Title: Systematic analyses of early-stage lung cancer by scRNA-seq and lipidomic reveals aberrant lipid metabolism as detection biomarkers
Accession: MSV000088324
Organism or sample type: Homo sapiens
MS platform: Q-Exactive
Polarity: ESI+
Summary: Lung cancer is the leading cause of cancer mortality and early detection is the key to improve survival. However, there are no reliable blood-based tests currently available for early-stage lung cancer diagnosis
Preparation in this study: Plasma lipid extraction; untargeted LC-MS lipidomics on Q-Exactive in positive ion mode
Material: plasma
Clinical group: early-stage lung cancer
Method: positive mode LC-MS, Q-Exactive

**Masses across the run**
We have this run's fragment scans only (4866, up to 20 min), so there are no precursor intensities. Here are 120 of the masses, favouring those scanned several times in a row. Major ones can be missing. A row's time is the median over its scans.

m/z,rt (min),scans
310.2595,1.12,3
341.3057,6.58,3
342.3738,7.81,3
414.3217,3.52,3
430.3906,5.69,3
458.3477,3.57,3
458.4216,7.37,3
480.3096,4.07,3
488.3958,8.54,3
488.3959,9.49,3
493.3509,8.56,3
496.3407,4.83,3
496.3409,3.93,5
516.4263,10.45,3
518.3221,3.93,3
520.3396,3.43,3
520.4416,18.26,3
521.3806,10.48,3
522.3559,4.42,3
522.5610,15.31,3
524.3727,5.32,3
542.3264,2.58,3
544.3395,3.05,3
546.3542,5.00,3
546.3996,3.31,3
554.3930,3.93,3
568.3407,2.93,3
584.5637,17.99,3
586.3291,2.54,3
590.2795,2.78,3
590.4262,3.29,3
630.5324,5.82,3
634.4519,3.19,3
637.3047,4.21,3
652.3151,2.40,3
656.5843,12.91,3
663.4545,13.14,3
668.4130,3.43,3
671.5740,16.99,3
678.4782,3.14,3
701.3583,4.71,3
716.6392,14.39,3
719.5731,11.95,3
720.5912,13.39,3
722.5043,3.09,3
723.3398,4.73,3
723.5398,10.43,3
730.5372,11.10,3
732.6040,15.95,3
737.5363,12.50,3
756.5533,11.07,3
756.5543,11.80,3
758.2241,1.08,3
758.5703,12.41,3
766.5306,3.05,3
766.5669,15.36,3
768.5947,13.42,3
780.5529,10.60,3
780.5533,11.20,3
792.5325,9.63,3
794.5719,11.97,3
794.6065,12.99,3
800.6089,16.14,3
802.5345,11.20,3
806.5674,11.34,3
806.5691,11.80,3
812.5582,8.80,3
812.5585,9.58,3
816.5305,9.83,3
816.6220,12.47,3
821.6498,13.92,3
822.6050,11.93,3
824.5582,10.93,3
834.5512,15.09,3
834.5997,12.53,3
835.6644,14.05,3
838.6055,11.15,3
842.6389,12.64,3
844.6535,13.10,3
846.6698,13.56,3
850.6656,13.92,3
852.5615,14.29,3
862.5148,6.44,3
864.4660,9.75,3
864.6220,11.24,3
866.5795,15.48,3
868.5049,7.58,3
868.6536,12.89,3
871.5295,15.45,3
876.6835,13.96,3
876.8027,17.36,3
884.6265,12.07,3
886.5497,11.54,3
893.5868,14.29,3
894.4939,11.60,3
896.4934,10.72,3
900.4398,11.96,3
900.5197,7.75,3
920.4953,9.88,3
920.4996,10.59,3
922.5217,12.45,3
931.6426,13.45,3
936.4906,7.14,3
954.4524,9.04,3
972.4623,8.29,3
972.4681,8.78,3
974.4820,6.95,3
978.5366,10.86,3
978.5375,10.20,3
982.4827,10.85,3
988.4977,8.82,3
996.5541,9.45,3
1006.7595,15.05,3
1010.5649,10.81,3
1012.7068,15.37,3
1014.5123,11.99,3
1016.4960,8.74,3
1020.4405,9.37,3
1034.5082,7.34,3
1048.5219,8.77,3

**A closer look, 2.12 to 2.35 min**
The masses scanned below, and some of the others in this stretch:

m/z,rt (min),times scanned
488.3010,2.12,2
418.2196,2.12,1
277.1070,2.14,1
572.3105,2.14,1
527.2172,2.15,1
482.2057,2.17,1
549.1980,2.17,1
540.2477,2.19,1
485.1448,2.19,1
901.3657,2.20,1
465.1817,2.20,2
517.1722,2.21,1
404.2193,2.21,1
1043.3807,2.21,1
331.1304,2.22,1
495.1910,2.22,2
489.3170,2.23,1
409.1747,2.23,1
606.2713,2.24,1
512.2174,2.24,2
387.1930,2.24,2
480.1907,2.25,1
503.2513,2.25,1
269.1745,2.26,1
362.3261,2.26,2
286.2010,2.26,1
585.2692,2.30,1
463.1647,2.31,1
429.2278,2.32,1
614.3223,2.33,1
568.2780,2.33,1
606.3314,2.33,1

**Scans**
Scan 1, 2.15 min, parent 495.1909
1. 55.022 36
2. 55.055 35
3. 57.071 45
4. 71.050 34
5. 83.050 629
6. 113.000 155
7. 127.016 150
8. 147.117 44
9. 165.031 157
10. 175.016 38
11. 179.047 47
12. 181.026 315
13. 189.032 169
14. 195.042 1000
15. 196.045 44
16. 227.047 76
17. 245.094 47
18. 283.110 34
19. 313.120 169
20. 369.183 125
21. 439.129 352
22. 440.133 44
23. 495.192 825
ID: Losses from the precursor: C4H8 to 439.129. Candidate ion formulas, none certain: C21H37O9P2+, score 0.27.

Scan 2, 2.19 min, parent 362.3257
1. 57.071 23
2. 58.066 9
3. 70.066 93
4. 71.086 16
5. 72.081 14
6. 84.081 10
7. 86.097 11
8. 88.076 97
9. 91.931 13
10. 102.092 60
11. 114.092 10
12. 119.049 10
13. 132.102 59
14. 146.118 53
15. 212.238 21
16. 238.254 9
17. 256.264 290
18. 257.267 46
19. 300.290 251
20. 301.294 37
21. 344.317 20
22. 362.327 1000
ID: Tentatively CCCCCCCCCCCCN(CCOCCO)CCOCCO or a related isomer (C20H43NO4, [M+H]+). Likely class: Organonitrogen compounds.
Peak assignments:
362.327: C20H44NO4+ precursor
344.317: C20H42NO3+ loss of H2O
300.290: C18H38NO2+ loss of C2H6O2
256.264: C16H34NO+
212.238: C14H30N+
146.118: C7H16NO2+
132.102: C6H14NO2+
102.092: C5H12NO+
88.076: C4H10NO+
72.081: C4H10N+
71.086: C5H11+
70.066: C4H8N+
57.071: C4H9+

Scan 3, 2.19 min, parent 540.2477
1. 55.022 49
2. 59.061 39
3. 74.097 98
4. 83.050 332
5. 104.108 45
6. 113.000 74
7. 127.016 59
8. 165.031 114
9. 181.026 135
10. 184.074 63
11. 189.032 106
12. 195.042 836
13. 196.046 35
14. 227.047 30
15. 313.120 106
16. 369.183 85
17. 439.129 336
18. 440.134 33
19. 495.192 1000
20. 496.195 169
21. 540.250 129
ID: Losses from the precursor: C2H7N to 495.192. Low-mass fragments fit 74.097 C4H12N+.

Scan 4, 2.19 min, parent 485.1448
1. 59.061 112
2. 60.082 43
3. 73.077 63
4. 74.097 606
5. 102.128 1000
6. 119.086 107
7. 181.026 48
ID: Tentative composition C20H32NaO8P2+. Another ion of the same compound would help confirm this. Much of the strong signal is not assigned to this ion.

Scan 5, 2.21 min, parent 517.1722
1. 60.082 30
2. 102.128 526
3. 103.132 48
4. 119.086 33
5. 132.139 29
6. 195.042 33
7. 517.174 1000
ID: Low-mass fragments fit 132.139 C7H18NO+, 119.086 C9H11+, 102.128 C6H16N+, 60.082 C3H10N+.

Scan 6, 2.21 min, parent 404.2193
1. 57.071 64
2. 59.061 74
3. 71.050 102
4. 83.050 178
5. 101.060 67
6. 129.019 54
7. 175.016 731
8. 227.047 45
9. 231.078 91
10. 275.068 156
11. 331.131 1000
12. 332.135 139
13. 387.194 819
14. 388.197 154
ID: Reads as metal adduct ion.

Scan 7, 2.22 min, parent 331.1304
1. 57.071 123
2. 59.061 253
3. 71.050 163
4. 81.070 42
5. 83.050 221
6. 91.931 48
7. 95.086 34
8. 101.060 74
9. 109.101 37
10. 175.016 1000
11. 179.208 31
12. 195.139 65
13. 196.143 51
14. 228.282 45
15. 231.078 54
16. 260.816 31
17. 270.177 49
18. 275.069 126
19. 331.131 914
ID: Losses from the precursor: C4H8 to 275.069. Low-mass fragments fit 59.061 C2H7N2+, 57.071 C4H9+. Candidate ion formulas, none certain: C17H19N2O5+, score 0.12.

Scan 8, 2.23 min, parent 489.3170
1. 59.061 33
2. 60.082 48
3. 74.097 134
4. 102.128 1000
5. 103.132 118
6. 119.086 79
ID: Low-mass fragments fit 119.086 C9H11+, 102.128 C6H16N+, 74.097 C4H12N+. Candidate ion formulas, none certain: C24H45N2O8+, score 0.15.

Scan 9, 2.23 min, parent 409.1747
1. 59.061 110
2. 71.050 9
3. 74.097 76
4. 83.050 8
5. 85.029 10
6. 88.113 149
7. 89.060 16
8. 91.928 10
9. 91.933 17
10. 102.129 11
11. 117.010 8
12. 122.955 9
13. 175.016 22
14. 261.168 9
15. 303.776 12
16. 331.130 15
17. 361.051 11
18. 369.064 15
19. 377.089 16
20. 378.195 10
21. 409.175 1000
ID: Losses from the precursor: C6H6 to 331.130. Low-mass fragments fit 102.129 C6H16N+, 89.060 C4H9O2+, 88.113 C5H14N+, 85.029 C4H5O2+, 74.097 C4H12N+, 59.061 C2H7N2+.

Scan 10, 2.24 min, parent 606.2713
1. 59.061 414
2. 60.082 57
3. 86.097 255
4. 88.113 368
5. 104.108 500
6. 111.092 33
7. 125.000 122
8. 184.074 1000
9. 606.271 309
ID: Low-mass fragments fit 104.108 C5H14NO+, 88.113 C5H14N+, 86.097 C5H12N+, 60.082 C3H10N+, 59.061 C2H7N2+.

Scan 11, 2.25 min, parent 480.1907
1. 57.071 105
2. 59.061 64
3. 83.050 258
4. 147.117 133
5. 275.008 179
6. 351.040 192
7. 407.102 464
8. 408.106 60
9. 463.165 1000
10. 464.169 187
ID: Tentative composition C20H36NO8P2+.
Peak assignments:
463.165: C20H33O8P2+ loss of NH3
407.102: C16H25O8P2+ loss of C4H11N
351.040: C12H17O8P2+
275.008: C6H13O8P2+
147.117: C11H15+
83.050: C5H7O+
57.071: C4H9+
Possible structures for C20H32O8P2 [M+NH4]+ (probability):
COP1(=O)OCC2(CO1)COP(=O)(Oc1ccc(C(C)(C)C)cc1C(C)(C)C)OC2 (in silico) (0.12)
other (0.88)

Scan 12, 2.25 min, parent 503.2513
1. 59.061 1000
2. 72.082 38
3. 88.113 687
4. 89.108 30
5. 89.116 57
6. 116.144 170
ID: Low-mass fragments fit 116.144 C7H18N+, 88.113 C5H14N+, 59.061 C2H7N2+.

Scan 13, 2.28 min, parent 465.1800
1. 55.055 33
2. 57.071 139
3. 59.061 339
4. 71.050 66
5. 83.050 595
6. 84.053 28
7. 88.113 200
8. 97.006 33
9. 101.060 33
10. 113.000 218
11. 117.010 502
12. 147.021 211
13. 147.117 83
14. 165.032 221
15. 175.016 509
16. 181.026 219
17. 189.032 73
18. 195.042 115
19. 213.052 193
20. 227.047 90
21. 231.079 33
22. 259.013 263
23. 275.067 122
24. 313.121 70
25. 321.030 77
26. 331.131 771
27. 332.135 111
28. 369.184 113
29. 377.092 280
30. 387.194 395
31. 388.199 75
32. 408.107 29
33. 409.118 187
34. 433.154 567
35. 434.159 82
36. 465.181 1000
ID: Losses from the precursor: CH4O to 433.154, C4H8 to 409.118. Low-mass fragments fit 147.117 C11H15+, 88.113 C5H14N+, 59.061 C2H7N2+, 57.071 C4H9+.

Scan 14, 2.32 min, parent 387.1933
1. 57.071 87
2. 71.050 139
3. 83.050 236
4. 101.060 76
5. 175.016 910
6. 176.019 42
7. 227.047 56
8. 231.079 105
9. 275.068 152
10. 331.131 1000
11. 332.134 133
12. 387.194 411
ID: Tentative composition C21H27N2O5+.
Peak assignments:
387.194: C21H27N2O5+ precursor
331.131: C17H19N2O5+ loss of C4H8
275.068: C13H11N2O5+
231.079: C12H11N2O3+
227.047: C12H7N2O3+
101.060: C5H9O2+
83.050: C5H7O+
71.050: C4H7O+
57.071: C4H9+

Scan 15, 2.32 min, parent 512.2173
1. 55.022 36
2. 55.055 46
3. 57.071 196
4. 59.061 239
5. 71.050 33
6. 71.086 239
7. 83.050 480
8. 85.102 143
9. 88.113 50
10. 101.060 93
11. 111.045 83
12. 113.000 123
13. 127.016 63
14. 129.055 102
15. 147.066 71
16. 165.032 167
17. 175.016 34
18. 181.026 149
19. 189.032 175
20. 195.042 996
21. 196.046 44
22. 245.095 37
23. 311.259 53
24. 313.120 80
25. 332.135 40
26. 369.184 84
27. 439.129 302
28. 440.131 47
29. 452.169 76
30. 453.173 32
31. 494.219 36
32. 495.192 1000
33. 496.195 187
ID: Losses from the precursor: NH3 to 495.192. Low-mass fragments fit 85.102 C6H13+, 71.086 C5H11+, 59.061 C2H7N2+, 57.071 C4H9+. Candidate ion formulas, none certain: C28H31N3NaO5+, score 0.10.

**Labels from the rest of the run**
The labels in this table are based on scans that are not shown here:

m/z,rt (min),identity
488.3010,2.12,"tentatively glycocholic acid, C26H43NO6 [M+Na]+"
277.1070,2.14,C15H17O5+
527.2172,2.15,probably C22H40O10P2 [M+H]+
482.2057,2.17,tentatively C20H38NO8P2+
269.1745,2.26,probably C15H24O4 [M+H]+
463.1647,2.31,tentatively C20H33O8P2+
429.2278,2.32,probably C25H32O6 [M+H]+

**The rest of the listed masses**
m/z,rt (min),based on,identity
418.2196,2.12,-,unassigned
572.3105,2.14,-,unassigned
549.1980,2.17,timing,probably [M+Na]+ of the molecule that gives 527.2172 (C22H40O10P2)
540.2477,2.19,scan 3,unassigned
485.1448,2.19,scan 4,tentatively C20H32NaO8P2+ (the spectrum may be mixed)
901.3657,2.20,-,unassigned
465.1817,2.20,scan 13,unassigned
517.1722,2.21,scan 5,unassigned
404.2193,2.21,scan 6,probably a metal adduct ion
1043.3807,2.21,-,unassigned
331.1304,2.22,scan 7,unassigned
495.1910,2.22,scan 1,unassigned
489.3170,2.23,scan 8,unassigned
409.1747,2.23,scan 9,unassigned
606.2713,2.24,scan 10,unassigned
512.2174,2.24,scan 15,unassigned
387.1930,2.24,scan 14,tentatively C21H27N2O5+
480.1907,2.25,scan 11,tentatively C20H36NO8P2+
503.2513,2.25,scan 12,unassigned
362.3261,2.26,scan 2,"tentatively CCCCCCCCCCCCN(CCOCCO)CCOCCO or an isomer, C20H43NO4 [M+H]+, usually a lab contaminant"
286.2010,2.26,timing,probably [M+NH4]+ of the molecule that gives 269.1745 (C15H24O4)
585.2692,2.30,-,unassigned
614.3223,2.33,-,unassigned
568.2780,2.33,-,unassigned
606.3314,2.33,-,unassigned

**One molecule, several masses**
- At 2.15 min, 2 masses probably come from one molecule, C22H40O10P2: 527.2172 [M+H]+ and 549.1980 [M+Na]+.
- At 2.26 min, 2 masses probably come from one molecule, C15H24O4: 269.1745 [M+H]+ and 286.2010 [M+NH4]+.